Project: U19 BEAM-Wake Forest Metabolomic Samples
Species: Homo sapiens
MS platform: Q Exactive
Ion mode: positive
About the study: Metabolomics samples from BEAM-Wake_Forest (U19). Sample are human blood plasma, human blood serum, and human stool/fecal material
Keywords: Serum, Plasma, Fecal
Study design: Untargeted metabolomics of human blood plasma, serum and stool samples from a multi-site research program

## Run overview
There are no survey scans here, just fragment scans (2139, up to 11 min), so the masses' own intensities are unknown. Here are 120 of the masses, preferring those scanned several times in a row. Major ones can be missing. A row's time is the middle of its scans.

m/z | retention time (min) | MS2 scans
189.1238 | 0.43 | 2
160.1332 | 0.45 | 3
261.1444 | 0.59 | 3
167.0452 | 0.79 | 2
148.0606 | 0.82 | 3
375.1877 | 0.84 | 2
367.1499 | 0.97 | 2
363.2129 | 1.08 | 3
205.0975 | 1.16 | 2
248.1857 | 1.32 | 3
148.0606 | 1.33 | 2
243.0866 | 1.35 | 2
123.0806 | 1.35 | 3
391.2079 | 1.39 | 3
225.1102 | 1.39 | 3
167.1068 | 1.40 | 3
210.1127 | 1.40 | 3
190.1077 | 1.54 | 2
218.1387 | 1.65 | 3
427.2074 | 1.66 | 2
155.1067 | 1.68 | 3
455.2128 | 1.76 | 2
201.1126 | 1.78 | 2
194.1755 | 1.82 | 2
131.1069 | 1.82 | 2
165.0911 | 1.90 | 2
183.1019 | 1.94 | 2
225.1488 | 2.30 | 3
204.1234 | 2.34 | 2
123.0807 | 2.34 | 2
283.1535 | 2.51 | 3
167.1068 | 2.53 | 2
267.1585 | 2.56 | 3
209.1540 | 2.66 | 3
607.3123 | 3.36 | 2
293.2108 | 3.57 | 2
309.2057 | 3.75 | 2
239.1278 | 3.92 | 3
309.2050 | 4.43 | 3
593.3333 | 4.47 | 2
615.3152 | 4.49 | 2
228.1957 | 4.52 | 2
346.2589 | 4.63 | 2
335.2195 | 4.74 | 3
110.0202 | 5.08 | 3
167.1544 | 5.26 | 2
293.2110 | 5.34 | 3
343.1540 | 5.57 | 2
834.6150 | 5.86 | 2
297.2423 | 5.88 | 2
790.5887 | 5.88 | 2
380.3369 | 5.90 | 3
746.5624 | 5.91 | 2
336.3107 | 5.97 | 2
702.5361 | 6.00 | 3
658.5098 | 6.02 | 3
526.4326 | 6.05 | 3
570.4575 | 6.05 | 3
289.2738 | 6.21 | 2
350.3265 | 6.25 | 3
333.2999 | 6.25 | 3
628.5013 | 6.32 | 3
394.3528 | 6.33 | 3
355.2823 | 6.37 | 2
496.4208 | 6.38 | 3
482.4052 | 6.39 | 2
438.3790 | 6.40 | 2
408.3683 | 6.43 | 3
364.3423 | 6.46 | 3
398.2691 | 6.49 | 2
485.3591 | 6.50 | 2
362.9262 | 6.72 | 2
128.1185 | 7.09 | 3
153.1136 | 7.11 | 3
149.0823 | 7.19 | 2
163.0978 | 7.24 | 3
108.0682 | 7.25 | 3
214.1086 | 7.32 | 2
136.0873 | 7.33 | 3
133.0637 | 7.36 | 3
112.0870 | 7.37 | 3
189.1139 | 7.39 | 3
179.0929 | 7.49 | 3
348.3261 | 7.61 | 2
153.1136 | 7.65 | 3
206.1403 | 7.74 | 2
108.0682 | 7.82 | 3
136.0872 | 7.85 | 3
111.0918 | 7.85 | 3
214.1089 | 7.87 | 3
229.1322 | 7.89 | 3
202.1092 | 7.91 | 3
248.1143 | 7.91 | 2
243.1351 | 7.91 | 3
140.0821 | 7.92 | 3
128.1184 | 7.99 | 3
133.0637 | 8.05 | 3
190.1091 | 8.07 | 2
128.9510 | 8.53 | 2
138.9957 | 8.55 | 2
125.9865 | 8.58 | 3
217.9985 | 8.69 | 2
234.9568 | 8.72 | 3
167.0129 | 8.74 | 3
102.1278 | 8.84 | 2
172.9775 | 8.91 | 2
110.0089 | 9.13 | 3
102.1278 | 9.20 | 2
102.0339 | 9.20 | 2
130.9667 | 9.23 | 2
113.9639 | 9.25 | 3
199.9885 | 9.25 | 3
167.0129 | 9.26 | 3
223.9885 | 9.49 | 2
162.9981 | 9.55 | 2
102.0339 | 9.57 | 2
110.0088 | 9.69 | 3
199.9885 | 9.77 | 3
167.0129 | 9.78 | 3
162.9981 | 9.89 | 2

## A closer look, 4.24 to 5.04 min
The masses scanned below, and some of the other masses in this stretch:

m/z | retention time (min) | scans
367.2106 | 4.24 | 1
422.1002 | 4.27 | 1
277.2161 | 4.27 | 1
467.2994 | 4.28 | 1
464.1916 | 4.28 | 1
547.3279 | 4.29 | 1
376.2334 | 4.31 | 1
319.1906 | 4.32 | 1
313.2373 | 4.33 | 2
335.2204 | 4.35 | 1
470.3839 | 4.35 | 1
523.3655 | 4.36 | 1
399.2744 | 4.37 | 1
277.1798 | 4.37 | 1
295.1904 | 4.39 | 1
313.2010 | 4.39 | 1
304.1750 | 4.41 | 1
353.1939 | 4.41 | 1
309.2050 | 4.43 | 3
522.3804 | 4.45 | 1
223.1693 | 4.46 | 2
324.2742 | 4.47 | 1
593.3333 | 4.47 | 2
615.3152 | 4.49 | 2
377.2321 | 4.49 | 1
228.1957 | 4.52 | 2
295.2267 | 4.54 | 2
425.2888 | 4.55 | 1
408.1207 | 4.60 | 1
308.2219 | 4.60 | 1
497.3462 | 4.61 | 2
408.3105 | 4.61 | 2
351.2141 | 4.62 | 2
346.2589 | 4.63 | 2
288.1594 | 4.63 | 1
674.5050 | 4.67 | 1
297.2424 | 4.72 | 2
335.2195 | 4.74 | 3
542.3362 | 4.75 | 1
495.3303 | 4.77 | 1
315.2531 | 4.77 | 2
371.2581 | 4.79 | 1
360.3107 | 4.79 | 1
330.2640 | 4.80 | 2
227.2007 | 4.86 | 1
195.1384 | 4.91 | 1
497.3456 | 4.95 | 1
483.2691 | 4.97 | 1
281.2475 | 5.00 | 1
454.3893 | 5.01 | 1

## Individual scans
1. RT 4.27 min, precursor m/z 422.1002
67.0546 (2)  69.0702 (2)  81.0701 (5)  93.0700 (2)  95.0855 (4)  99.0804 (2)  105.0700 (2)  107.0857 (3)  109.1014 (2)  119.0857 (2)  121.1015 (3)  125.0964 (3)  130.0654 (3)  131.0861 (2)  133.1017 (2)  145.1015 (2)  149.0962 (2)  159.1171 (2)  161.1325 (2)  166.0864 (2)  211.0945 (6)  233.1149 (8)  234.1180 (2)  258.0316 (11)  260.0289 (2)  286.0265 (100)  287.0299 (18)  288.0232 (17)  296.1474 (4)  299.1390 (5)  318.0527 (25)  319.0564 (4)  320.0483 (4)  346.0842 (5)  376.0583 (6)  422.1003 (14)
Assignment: [M+H]+ of C20H20ClNO7, probably O-Des[2-aminoethyl]-O-carboxymethyl dehydroamlodipine, CCOC(=O)c1c(COCC(=O)O)nc(C)c(C(=O)OC)c1-c1ccccc1Cl.
Structure candidates for C20H20ClNO7 [M+H]+, most likely first:
  0.87 O-Des[2-aminoethyl]-O-carboxymethyl dehydroamlodipine, CCOC(=O)c1c(COCC(=O)O)nc(C)c(C(=O)OC)c1-c1ccccc1Cl
  0.13 none of these
Annotated peaks:
  422.1003: C20H21ClNO7+ precursor
  376.0583: C18H15ClNO6+
  346.0842: C18H17ClNO4+
  320.0483: C19H11ClNO2+
  318.0527: C16H13ClNO4+
  286.0265: C15H9ClNO3+
  258.0316: C14H9ClNO2+
  81.0701: C6H9+

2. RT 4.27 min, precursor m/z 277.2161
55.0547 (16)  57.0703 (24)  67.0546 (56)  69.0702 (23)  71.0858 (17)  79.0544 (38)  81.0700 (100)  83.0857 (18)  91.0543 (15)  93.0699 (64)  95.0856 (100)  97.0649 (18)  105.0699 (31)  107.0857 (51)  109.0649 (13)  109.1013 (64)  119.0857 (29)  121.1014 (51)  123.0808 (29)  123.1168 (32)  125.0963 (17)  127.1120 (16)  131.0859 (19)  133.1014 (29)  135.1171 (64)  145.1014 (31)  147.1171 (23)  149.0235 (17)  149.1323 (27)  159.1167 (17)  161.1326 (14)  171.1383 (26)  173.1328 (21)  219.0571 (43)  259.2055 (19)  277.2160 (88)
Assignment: Ion formula C18H29O2+; adduct and structure open.
Annotated peaks:
  277.2160: C18H29O2+ precursor
  259.2055: C18H27O+
  173.1328: C13H17+
  171.1383: C10H19O2+
  161.1326: C12H17+
  159.1167: C12H15+
  149.1323: C11H17+
  147.1171: C11H15+
  145.1014: C11H13+
  135.1171: C10H15+
  133.1014: C10H13+
  131.0859: C10H11+
  127.1120: C8H15O+
  125.0963: C8H13O+
  123.1168: C9H15+
  123.0808: C8H11O+
  121.1014: C9H13+
  119.0857: C9H11+
  109.1013: C8H13+
  109.0649: C7H9O+
  107.0857: C8H11+
  105.0699: C8H9+
  97.0649: C6H9O+
  95.0856: C7H11+
  93.0699: C7H9+
  91.0543: C7H7+
  83.0857: C6H11+
  81.0700: C6H9+
  79.0544: C6H7+
  71.0858: C5H11+
  69.0702: C5H9+
  67.0546: C5H7+
  57.0703: C4H9+
  55.0547: C4H7+

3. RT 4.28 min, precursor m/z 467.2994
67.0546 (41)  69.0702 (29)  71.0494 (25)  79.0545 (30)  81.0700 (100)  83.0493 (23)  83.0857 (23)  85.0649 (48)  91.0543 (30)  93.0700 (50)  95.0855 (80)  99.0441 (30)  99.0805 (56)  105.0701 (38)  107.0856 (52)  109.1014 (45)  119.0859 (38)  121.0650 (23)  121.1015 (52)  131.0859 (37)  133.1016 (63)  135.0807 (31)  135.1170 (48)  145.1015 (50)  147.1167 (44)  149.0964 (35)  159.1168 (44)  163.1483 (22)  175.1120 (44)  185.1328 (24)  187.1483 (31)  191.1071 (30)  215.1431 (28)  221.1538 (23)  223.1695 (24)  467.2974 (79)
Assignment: Tentative formulas, best first: C26H43O7+ 0.38. Small ions: 163.1483 C12H19+, 159.1168 C12H15+, 149.0964 C10H13O+, 147.1167 C11H15+, 145.1015 C11H13+, 135.1170 C10H15+, 135.0807 C9H11O+, 133.1016 C10H13+, 131.0859 C10H11+, 121.1015 C9H13+, 121.0650 C8H9O+, 119.0859 C9H11+, 109.1014 C8H13+, 107.0856 C8H11+, 105.0701 C8H9+, 99.0805 C6H11O+, 99.0441 C5H7O2+, 95.0855 C7H11+, 93.0700 C7H9+, 91.0543 C7H7+, 85.0649 C5H9O+, 83.0857 C6H11+, 83.0493 C5H7O+, 81.0700 C6H9+, 79.0545 C6H7+, 71.0494 C4H7O+, 69.0702 C5H9+, 67.0546 C5H7+.

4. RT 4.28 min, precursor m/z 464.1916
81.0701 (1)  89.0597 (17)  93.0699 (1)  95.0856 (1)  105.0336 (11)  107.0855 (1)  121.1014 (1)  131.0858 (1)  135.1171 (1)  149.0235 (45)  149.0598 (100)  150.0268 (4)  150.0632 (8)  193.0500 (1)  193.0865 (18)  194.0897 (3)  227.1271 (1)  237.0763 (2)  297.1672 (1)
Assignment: C23H30NO9+; most likely C23H26O9 as [M+NH4]+. No structure assigned. Likely class: Benzene and substituted derivatives.
Structure candidates for C23H26O9 [M+NH4]+, most likely first:
  0.23 O=C(OCCOCCOC(=O)c1ccccc1C(=O)OCCOCCO)c1ccccc1 (in silico)
  0.77 none of these
Annotated peaks:
  193.0865: C11H13O3+
  149.0598: C9H9O2+
  149.0235: C8H5O3+
  105.0336: C7H5O+
  89.0597: C4H9O2+

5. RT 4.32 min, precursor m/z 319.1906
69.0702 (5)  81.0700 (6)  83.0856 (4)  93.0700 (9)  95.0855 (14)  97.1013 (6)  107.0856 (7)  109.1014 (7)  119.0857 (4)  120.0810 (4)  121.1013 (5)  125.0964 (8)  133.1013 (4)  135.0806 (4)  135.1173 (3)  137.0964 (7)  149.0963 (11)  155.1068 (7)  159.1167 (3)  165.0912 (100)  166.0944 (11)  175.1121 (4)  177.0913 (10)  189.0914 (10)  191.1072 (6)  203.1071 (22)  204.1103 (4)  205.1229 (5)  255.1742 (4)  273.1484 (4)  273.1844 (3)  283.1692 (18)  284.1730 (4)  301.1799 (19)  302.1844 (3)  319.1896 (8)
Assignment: Ion formula C19H27O4+; adduct and structure open.
Annotated peaks:
  319.1896: C19H27O4+ precursor
  301.1799: C19H25O3+
  283.1692: C19H23O2+
  255.1742: C18H23O+
  205.1229: C13H17O2+
  203.1071: C13H15O2+
  191.1072: C12H15O2+
  189.0914: C12H13O2+
  177.0913: C11H13O2+
  175.1121: C12H15O+
  165.0912: C10H13O2+
  155.1068: C9H15O2+
  149.0963: C10H13O+
  137.0964: C9H13O+
  125.0964: C8H13O+
  121.1013: C9H13+
  109.1014: C8H13+
  107.0856: C8H11+
  97.1013: C7H13+
  95.0855: C7H11+
  93.0700: C7H9+
  81.0700: C6H9+
  69.0702: C5H9+

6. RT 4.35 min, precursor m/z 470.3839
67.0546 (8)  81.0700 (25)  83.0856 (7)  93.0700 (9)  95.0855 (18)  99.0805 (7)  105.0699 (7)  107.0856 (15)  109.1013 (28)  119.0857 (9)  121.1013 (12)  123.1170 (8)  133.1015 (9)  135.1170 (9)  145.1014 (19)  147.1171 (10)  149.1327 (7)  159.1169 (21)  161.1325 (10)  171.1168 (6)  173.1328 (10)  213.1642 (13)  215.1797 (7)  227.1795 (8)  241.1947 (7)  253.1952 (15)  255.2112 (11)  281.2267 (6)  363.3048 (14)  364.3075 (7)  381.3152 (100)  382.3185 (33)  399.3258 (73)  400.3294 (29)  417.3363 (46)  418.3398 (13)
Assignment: C27H52NO5+; most likely C27H48O5 as [M+NH4]+. No structure assigned. Likely class: Steroids and steroid derivatives.
Structure candidates for C27H48O5 [M+NH4]+, most likely first:
  0.14 5beta-Bufol, CC(CCCC(C)(O)CO)C1CCC2C3C(O)CC4CC(O)CCC4(C)C3CC(O)C12C
  0.08 5b-Cholestane-3a,7a,12a,24,25-pentol, CC(CCC(O)C(C)(C)O)C1CCC2C3C(O)CC4CC(O)CCC4(C)C3CC(O)C12C
  0.05 5b-Cholestane-3a,7a,12a,23R,25-pentol, CC(CC(O)CC(C)(C)O)C1CCC2C3C(O)CC4CC(O)CCC4(C)C3CC(O)C12C
  0.04 5beta-cholestane-3alpha,7alpha,12alpha,24,26-pentol, CC(CO)C(O)CCC(C)C1CCC2C3C(O)CC4CC(O)CCC4(C)C3CC(O)C12C
  0.69 none of these
Annotated peaks:
  417.3363: C27H45O3+
  399.3258: C27H43O2+
  381.3152: C27H41O+
  255.2112: C19H27+
  253.1952: C19H25+
  241.1947: C18H25+
  227.1795: C17H23+
  215.1797: C16H23+
  213.1642: C16H21+
  173.1328: C13H17+
  171.1168: C13H15+
  161.1325: C12H17+
  159.1169: C12H15+
  149.1327: C11H17+
  147.1171: C11H15+
  145.1014: C11H13+
  135.1170: C10H15+
  133.1015: C10H13+
  123.1170: C9H15+
  121.1013: C9H13+
  119.0857: C9H11+
  109.1013: C8H13+
  107.0856: C8H11+
  105.0699: C8H9+
  99.0805: C6H11O+
  95.0855: C7H11+
  93.0700: C7H9+
  83.0856: C6H11+
  81.0700: C6H9+
  67.0546: C5H7+

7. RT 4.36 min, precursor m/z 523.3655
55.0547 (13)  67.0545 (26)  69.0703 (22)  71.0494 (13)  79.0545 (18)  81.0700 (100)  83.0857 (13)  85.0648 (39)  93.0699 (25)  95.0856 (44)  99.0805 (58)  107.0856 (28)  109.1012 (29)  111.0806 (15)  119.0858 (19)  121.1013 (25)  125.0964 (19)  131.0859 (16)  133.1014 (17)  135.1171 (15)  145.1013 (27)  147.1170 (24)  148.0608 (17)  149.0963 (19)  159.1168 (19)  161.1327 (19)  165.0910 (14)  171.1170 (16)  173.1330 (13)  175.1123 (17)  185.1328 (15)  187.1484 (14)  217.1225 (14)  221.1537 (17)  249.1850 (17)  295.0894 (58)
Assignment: Small ions: 173.1330 C13H17+, 171.1170 C13H15+, 161.1327 C12H17+, 159.1168 C12H15+, 149.0963 C10H13O+, 148.0608 C5H10NO4+, 147.1170 C11H15+, 145.1013 C11H13+, 135.1171 C10H15+, 133.1014 C10H13+, 131.0859 C10H11+, 125.0964 C8H13O+, 121.1013 C9H13+, 119.0858 C9H11+, 111.0806 C7H11O+, 109.1012 C8H13+, 107.0856 C8H11+, 99.0805 C6H11O+, 95.0856 C7H11+, 93.0699 C7H9+, 85.0648 C5H9O+, 83.0857 C6H11+, 81.0700 C6H9+, 79.0545 C6H7+, 71.0494 C4H7O+, 69.0703 C5H9+, 67.0545 C5H7+, 55.0547 C4H7+.

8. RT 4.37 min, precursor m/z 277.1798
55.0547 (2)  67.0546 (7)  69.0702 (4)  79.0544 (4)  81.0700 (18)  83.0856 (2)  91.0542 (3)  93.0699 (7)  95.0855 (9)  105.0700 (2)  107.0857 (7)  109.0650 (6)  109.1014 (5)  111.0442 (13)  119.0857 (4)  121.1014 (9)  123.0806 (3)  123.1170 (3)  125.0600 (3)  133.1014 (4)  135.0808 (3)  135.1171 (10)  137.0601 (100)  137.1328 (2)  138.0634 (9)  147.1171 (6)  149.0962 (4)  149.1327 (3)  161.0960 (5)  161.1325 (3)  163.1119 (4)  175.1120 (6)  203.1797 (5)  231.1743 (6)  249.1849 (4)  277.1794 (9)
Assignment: Ion formula C17H25O3+; adduct and structure open. Possibly formed in the source.
Annotated peaks:
  277.1794: C17H25O3+ precursor
  249.1849: C16H25O2+
  231.1743: C16H23O+
  203.1797: C15H23+
  175.1120: C12H15O+
  161.0960: C11H13O+
  149.0962: C10H13O+
  147.1171: C11H15+
  137.0601: C8H9O2+
  135.1171: C10H15+
  121.1014: C9H13+
  119.0857: C9H11+
  111.0442: C6H7O2+
  109.1014: C8H13+
  109.0650: C7H9O+
  107.0857: C8H11+
  95.0855: C7H11+
  93.0699: C7H9+
  81.0700: C6H9+
  79.0544: C6H7+
  69.0702: C5H9+
  67.0546: C5H7+

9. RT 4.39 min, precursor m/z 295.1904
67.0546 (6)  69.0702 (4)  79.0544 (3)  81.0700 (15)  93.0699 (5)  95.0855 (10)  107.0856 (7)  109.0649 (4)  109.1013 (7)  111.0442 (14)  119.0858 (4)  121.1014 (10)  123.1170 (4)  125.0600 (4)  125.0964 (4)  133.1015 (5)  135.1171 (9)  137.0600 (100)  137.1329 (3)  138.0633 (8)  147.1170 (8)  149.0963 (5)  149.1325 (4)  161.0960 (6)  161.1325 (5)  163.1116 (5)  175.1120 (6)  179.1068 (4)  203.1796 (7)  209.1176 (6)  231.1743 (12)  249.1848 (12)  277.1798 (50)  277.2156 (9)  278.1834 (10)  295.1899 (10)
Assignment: Ion formula C17H27O4+; adduct and structure open. Possibly formed in the source.
Annotated peaks:
  295.1899: C17H27O4+ precursor
  277.1798: C17H25O3+
  249.1848: C16H25O2+
  231.1743: C16H23O+
  209.1176: C12H17O3+
  203.1796: C15H23+
  175.1120: C12H15O+
  163.1116: C11H15O+
  161.1325: C12H17+
  161.0960: C11H13O+
  149.1325: C11H17+
  149.0963: C10H13O+
  147.1170: C11H15+
  137.0600: C8H9O2+
  135.1171: C10H15+
  133.1015: C10H13+
  125.0964: C8H13O+
  121.1014: C9H13+
  111.0442: C6H7O2+
  109.1013: C8H13+
  107.0856: C8H11+
  95.0855: C7H11+
  93.0699: C7H9+
  81.0700: C6H9+
  69.0702: C5H9+
  67.0546: C5H7+

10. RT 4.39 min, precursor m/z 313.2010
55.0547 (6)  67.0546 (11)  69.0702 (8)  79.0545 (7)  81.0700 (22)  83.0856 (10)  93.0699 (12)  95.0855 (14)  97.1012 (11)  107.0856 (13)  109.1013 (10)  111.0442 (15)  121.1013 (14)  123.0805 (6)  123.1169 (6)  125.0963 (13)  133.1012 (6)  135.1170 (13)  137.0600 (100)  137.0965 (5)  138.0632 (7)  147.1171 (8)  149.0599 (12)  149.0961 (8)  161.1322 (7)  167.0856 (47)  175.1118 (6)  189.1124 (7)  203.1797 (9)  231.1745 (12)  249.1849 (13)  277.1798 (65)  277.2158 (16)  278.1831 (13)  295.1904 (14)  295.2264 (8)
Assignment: Ion formula C17H29O5+; adduct and structure open.
Annotated peaks:
  295.1904: C17H27O4+
  277.1798: C17H25O3+
  249.1849: C16H25O2+
  231.1745: C16H23O+
  203.1797: C15H23+
  189.1124: C9H17O4+
  167.0856: C13H11+
  161.1322: C12H17+
  149.0961: C10H13O+
  149.0599: C9H9O2+
  147.1171: C11H15+
  137.0965: C9H13O+
  137.0600: C8H9O2+
  135.1170: C10H15+
  133.1012: C10H13+
  125.0963: C8H13O+
  123.1169: C9H15+
  123.0805: C8H11O+
  121.1013: C9H13+
  111.0442: C6H7O2+
  109.1013: C8H13+
  107.0856: C8H11+
  97.1012: C7H13+
  95.0855: C7H11+
  93.0699: C7H9+
  83.0856: C6H11+
  81.0700: C6H9+
  79.0545: C6H7+
  69.0702: C5H9+
  67.0546: C5H7+
  55.0547: C4H7+

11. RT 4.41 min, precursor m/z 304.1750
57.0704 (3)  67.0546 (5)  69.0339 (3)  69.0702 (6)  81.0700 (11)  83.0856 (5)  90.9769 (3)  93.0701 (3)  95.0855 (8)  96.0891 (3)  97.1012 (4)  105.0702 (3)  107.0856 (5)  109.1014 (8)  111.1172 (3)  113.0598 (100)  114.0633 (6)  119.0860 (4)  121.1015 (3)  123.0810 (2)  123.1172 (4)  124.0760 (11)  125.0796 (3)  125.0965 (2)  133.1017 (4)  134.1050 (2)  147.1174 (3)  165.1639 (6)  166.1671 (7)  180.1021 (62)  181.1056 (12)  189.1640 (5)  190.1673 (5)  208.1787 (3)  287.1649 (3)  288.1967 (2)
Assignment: Ion formula probably C14H26NO6+. This spectrum alone may not be enough to confirm it.
Structure candidates for C14H22O6 [M+NH4]+, most likely first:
  0.38 C=C(C)C(=O)OCCOCCOCCOC(=O)C(=C)C
  0.62 none of these
Annotated peaks:
  165.1639: C12H21+
  113.0598: C6H9O2+
  109.1014: C8H13+
  107.0856: C8H11+
  97.1012: C7H13+
  95.0855: C7H11+
  83.0856: C6H11+
  81.0700: C6H9+
  69.0702: C5H9+
  67.0546: C5H7+

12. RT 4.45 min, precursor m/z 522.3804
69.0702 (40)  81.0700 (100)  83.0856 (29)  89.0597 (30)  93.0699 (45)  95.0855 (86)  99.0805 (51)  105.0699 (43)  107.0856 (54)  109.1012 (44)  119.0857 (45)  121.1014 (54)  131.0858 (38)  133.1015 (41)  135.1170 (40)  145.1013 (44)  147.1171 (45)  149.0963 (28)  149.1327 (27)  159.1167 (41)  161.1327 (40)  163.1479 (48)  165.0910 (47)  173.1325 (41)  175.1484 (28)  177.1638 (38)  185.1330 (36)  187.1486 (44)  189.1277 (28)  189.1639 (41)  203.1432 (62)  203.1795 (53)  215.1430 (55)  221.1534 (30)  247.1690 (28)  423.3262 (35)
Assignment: Ion formula probably C30H52NO6+. Likely class: Prenol lipids.
Annotated peaks:
  423.3262: C29H43O2+
  247.1690: C16H23O2+
  221.1534: C14H21O2+
  215.1430: C15H19O+
  203.1795: C15H23+
  203.1432: C14H19O+
  189.1639: C14H21+
  189.1277: C13H17O+
  187.1486: C14H19+
  185.1330: C14H17+
  177.1638: C13H21+
  175.1484: C13H19+
  173.1325: C13H17+
  165.0910: C10H13O2+
  163.1479: C12H19+
  161.1327: C12H17+
  159.1167: C12H15+
  149.1327: C11H17+
  149.0963: C10H13O+
  147.1171: C11H15+
  145.1013: C11H13+
  135.1170: C10H15+
  133.1015: C10H13+
  131.0858: C10H11+
  121.1014: C9H13+
  119.0857: C9H11+
  109.1012: C8H13+
  107.0856: C8H11+
  105.0699: C8H9+
  99.0805: C6H11O+
  95.0855: C7H11+
  93.0699: C7H9+
  83.0856: C6H11+
  81.0700: C6H9+
  69.0702: C5H9+

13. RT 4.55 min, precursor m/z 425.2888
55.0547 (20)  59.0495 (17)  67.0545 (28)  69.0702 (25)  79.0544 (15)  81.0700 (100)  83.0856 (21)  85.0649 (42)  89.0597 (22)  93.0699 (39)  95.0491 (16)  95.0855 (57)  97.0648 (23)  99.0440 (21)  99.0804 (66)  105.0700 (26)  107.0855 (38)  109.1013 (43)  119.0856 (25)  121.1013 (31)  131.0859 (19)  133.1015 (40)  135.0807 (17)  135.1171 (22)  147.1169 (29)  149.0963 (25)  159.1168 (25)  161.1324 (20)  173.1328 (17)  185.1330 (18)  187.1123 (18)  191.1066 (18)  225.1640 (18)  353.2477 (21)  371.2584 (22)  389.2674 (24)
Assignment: C24H41O6+; most likely C24H40O6 as [M+H]+. No structure assigned.
Structure candidates for C24H40O6 [M+H]+, most likely first:
  0.23 muqubilone, CC(=O)CCCC(C)(C)C(=O)CCC(C)=CCCC1(C)CCC(C(C)C(=O)O)OO1
  0.04 CCC1C(CCCCCCC2(C)CC(C)(CC(=O)O)OO2)C2C(O)C(O)C=C(C)C12
  0.73 none of these
Annotated peaks:
  371.2584: C24H35O3+
  353.2477: C24H33O2+
  225.1640: C17H21+
  191.1066: C12H15O2+
  187.1123: C13H15O+
  185.1330: C14H17+
  173.1328: C13H17+
  161.1324: C12H17+
  159.1168: C12H15+
  149.0963: C10H13O+
  147.1169: C11H15+
  135.1171: C10H15+
  135.0807: C9H11O+
  133.1015: C10H13+
  131.0859: C10H11+
  121.1013: C9H13+
  119.0856: C9H11+
  109.1013: C8H13+
  107.0855: C8H11+
  105.0700: C8H9+
  99.0804: C6H11O+
  99.0440: C5H7O2+
  97.0648: C6H9O+
  95.0855: C7H11+
  95.0491: C6H7O+
  93.0699: C7H9+
  85.0649: C5H9O+
  83.0856: C6H11+
  81.0700: C6H9+
  79.0544: C6H7+
  69.0702: C5H9+
  67.0545: C5H7+
  59.0495: C3H7O+
  55.0547: C4H7+

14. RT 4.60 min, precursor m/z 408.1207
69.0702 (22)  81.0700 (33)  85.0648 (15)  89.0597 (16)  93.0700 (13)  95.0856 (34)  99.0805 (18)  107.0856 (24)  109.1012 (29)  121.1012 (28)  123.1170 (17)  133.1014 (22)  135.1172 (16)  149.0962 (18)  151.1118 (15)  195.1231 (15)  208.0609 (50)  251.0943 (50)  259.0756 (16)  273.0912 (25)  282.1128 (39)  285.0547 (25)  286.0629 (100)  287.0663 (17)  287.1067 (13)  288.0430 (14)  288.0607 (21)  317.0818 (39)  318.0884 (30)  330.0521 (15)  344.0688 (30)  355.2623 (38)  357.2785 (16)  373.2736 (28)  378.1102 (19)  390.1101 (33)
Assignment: C20H23ClNO6+; most likely C20H22ClNO6 as [M+H]+. No structure assigned.
Structure candidates for C20H22ClNO6 [M+H]+, most likely first:
  0.15 CCOC(=O)C1C2=COCCN2C(C)=C(C(=O)OC)C1(O)c1ccccc1Cl (in silico)
  0.85 none of these
Annotated peaks:
  390.1101: C20H21ClNO5+
  378.1102: C19H21ClNO5+
  344.0688: C18H15ClNO4+
  317.0818: C17H16ClNO3+•
  288.0430: C15H11ClNO3+
  287.1067: C17H18ClNO+•
  286.0629: C16H13ClNO2+
  285.0547: C16H12ClNO2+•
  282.1128: C17H16NO3+
  273.0912: C19H13O2+
  259.0756: C18H11O2+
  251.0943: C16H13NO2+•
  208.0609: C10H10NO4+
  151.1118: C10H15O+
  149.0962: C10H13O+
  135.1172: C10H15+
  133.1014: C10H13+
  123.1170: C9H15+
  121.1012: C9H13+
  109.1012: C8H13+
  107.0856: C8H11+
  99.0805: C6H11O+
  95.0856: C7H11+
  93.0700: C7H9+
  89.0597: C4H9O2+
  85.0648: C5H9O+
  81.0700: C6H9+
  69.0702: C5H9+

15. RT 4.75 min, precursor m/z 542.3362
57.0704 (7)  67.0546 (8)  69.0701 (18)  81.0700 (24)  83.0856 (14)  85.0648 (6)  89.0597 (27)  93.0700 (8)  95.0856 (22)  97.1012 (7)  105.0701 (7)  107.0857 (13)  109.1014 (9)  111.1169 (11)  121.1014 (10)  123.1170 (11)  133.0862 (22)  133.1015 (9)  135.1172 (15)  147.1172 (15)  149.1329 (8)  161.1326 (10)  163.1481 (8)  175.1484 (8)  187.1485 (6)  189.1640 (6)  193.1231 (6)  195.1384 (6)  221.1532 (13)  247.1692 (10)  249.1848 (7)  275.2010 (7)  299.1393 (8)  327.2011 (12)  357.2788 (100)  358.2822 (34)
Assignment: Small ions: 163.1481 C12H19+, 161.1326 C12H17+, 149.1329 C11H17+, 147.1172 C11H15+, 135.1172 C10H15+, 133.1015 C10H13+, 133.0862 C6H13O3+, 123.1170 C9H15+, 121.1014 C9H13+, 111.1169 C8H15+, 109.1014 C8H13+, 107.0857 C8H11+, 105.0701 C8H9+, 97.1012 C7H13+, 95.0856 C7H11+, 93.0700 C7H9+, 89.0597 C4H9O2+, 85.0648 C5H9O+, 83.0856 C6H11+, 81.0700 C6H9+, 69.0701 C5H9+, 67.0546 C5H7+, 57.0704 C4H9+.

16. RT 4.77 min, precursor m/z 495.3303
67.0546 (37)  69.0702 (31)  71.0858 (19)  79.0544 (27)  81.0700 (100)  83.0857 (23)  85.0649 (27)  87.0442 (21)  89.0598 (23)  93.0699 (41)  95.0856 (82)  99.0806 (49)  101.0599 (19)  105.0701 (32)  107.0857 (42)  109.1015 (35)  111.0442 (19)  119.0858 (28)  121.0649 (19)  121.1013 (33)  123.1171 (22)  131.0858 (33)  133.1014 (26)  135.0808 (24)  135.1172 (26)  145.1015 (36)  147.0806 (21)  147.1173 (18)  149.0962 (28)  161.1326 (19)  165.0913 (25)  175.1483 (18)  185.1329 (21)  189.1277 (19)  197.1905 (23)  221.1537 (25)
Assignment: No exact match. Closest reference: carbenoxolone, CC1(C(=O)O)CCC2(C)CCC3(C)C(=CC(=O)C4C5(C)CCC(OC(=O)CCC(=O)O)C(C)(C)C5CCC43C)C2C1 ([M+H]+ 571.3629), shifted by -76.0313 (-C6H4). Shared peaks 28, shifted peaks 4. That gives C28H46O7 ([M+H]+). The scaffold is a hypothesis.
Annotated peaks:
  189.1277: C13H17O+
  175.1483: C13H19+
  161.1326: C12H17+
  149.0962: C10H13O+
  147.1173: C11H15+
  145.1015: C11H13+
  135.1172: C10H15+
  135.0808: C9H11O+
  133.1014: C10H13+
  131.0858: C10H11+
  123.1171: C9H15+
  121.1013: C9H13+
  121.0649: C8H9O+
  119.0858: C9H11+
  109.1015: C8H13+
  107.0857: C8H11+
  105.0701: C8H9+
  99.0806: C6H11O+
  95.0856: C7H11+
  93.0699: C7H9+
  85.0649: C5H9O+
  83.0857: C6H11+
  81.0700: C6H9+
  79.0544: C6H7+
  71.0858: C5H11+
  69.0702: C5H9+
  67.0546: C5H7+

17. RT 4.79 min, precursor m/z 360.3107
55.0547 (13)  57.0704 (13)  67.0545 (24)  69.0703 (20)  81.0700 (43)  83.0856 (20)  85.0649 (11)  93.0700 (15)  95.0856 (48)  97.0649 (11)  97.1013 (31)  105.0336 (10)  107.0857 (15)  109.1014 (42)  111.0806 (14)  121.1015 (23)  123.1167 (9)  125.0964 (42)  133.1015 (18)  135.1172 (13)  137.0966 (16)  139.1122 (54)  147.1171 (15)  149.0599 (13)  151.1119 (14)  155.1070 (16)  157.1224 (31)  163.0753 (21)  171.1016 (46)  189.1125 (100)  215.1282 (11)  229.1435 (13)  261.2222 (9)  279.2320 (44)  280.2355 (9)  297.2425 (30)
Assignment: C20H42NO4+; most likely C20H38O4 as [M+NH4]+. No structure assigned.
Annotated peaks:
  297.2425: C18H33O3+
  279.2320: C18H31O2+
  261.2222: C18H29O+
  189.1125: C9H17O4+
  171.1016: C9H15O3+
  157.1224: C9H17O2+
  155.1070: C9H15O2+
  151.1119: C10H15O+
  147.1171: C11H15+
  139.1122: C9H15O+
  137.0966: C9H13O+
  135.1172: C10H15+
  133.1015: C10H13+
  125.0964: C8H13O+
  123.1167: C9H15+
  121.1015: C9H13+
  111.0806: C7H11O+
  109.1014: C8H13+
  107.0857: C8H11+
  105.0336: C7H5O+
  97.1013: C7H13+
  97.0649: C6H9O+
  95.0856: C7H11+
  93.0700: C7H9+
  85.0649: C5H9O+
  83.0856: C6H11+
  81.0700: C6H9+
  69.0703: C5H9+
  67.0545: C5H7+
  57.0704: C4H9+
  55.0547: C4H7+

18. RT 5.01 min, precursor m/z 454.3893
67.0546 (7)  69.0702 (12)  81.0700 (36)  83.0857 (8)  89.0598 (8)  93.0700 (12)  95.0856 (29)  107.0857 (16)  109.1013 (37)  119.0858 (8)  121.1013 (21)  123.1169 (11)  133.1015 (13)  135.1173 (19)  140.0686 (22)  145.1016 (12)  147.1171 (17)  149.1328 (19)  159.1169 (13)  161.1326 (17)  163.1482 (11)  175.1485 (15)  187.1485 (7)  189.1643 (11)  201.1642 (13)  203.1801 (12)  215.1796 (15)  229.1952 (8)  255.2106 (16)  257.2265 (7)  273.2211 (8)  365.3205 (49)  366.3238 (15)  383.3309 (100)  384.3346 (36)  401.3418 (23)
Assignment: C27H52NO4+; most likely C27H48O4 as [M+NH4]+. No structure assigned.
Annotated peaks:
  401.3418: C27H45O2+
  383.3309: C27H43O+
  365.3205: C27H41+
  229.1952: C17H25+
  215.1796: C16H23+
  203.1801: C15H23+
  201.1642: C15H21+
  189.1643: C14H21+
  187.1485: C14H19+
  175.1485: C13H19+
  163.1482: C12H19+
  161.1326: C12H17+
  159.1169: C12H15+
  149.1328: C11H17+
  147.1171: C11H15+
  145.1016: C11H13+
  135.1173: C10H15+
  133.1015: C10H13+
  123.1169: C9H15+
  121.1013: C9H13+
  119.0858: C9H11+
  109.1013: C8H13+
  107.0857: C8H11+
  95.0856: C7H11+
  93.0700: C7H9+
  83.0857: C6H11+
  81.0700: C6H9+
  69.0702: C5H9+
  67.0546: C5H7+

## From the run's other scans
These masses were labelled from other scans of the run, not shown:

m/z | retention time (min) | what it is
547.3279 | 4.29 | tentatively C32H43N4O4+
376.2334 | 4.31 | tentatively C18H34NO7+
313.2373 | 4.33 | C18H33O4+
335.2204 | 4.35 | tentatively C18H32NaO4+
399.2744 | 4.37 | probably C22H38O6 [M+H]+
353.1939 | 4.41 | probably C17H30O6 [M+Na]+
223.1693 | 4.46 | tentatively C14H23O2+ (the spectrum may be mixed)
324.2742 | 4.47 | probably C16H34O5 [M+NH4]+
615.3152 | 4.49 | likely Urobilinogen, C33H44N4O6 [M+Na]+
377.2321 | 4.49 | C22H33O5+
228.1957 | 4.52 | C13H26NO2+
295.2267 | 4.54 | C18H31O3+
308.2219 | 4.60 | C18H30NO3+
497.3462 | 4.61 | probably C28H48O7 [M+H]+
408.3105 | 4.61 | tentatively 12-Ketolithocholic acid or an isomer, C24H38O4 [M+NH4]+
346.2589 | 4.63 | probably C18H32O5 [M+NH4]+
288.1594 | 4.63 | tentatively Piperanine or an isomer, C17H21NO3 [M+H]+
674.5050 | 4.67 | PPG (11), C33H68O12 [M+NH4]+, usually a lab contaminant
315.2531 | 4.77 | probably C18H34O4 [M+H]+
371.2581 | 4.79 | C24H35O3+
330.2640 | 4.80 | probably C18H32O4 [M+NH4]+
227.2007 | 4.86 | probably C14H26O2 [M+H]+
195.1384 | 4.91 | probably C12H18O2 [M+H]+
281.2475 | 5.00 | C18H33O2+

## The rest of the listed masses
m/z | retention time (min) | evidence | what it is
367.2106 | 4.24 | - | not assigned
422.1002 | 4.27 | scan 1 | likely O-Des[2-aminoethyl]-O-carboxymethyl dehydroamlodipine, C20H20ClNO7 [M+H]+
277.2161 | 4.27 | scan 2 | C18H29O2+
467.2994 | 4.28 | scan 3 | not assigned
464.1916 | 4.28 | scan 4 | probably C23H26O9 [M+NH4]+
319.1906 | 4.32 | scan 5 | C19H27O4+
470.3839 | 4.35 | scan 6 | probably C27H48O5 [M+NH4]+
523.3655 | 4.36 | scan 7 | not assigned
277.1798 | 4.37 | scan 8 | C17H25O3+
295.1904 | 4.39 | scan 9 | C17H27O4+
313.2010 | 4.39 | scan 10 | C17H29O5+
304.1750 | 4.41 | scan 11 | tentatively C14H26NO6+
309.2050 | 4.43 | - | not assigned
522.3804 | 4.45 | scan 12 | tentatively C30H52NO6+
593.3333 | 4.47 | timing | probably [M+H]+ of the molecule that gives 615.3152 (likely Urobilinogen)
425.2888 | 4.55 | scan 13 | probably C24H40O6 [M+H]+
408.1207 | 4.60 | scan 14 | probably C20H22ClNO6 [M+H]+
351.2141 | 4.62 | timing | probably [M+Na]+ of the molecule that gives 346.2589 (C18H32O5)
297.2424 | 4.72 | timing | probably [M+H-H2O]+ of the molecule that gives 315.2531 (C18H34O4)
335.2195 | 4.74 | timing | probably [M+Na]+ of the molecule that gives 330.2640 (C18H32O4)
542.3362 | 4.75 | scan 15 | not assigned
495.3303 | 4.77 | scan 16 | probably C28H46O7 [M+H]+
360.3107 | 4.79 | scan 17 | probably C20H38O4 [M+NH4]+
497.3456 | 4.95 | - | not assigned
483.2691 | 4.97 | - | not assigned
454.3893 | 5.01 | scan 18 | probably C27H48O4 [M+NH4]+

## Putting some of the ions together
- At 4.49 min, 2 masses probably come from one molecule, likely Urobilinogen (C33H44N4O6): 615.3152 [M+Na]+ and 593.3333 [M+H]+.
- At 4.63 min, 2 masses probably come from one molecule, C18H32O5: 346.2589 [M+NH4]+ and 351.2141 [M+Na]+.
- At 4.77 min, 2 masses probably come from one molecule, C18H34O4: 315.2531 [M+H]+ and 297.2424 [M+H-H2O]+.
- At 4.80 min, 2 masses probably come from one molecule, C18H32O4: 330.2640 [M+NH4]+ and 335.2195 [M+Na]+.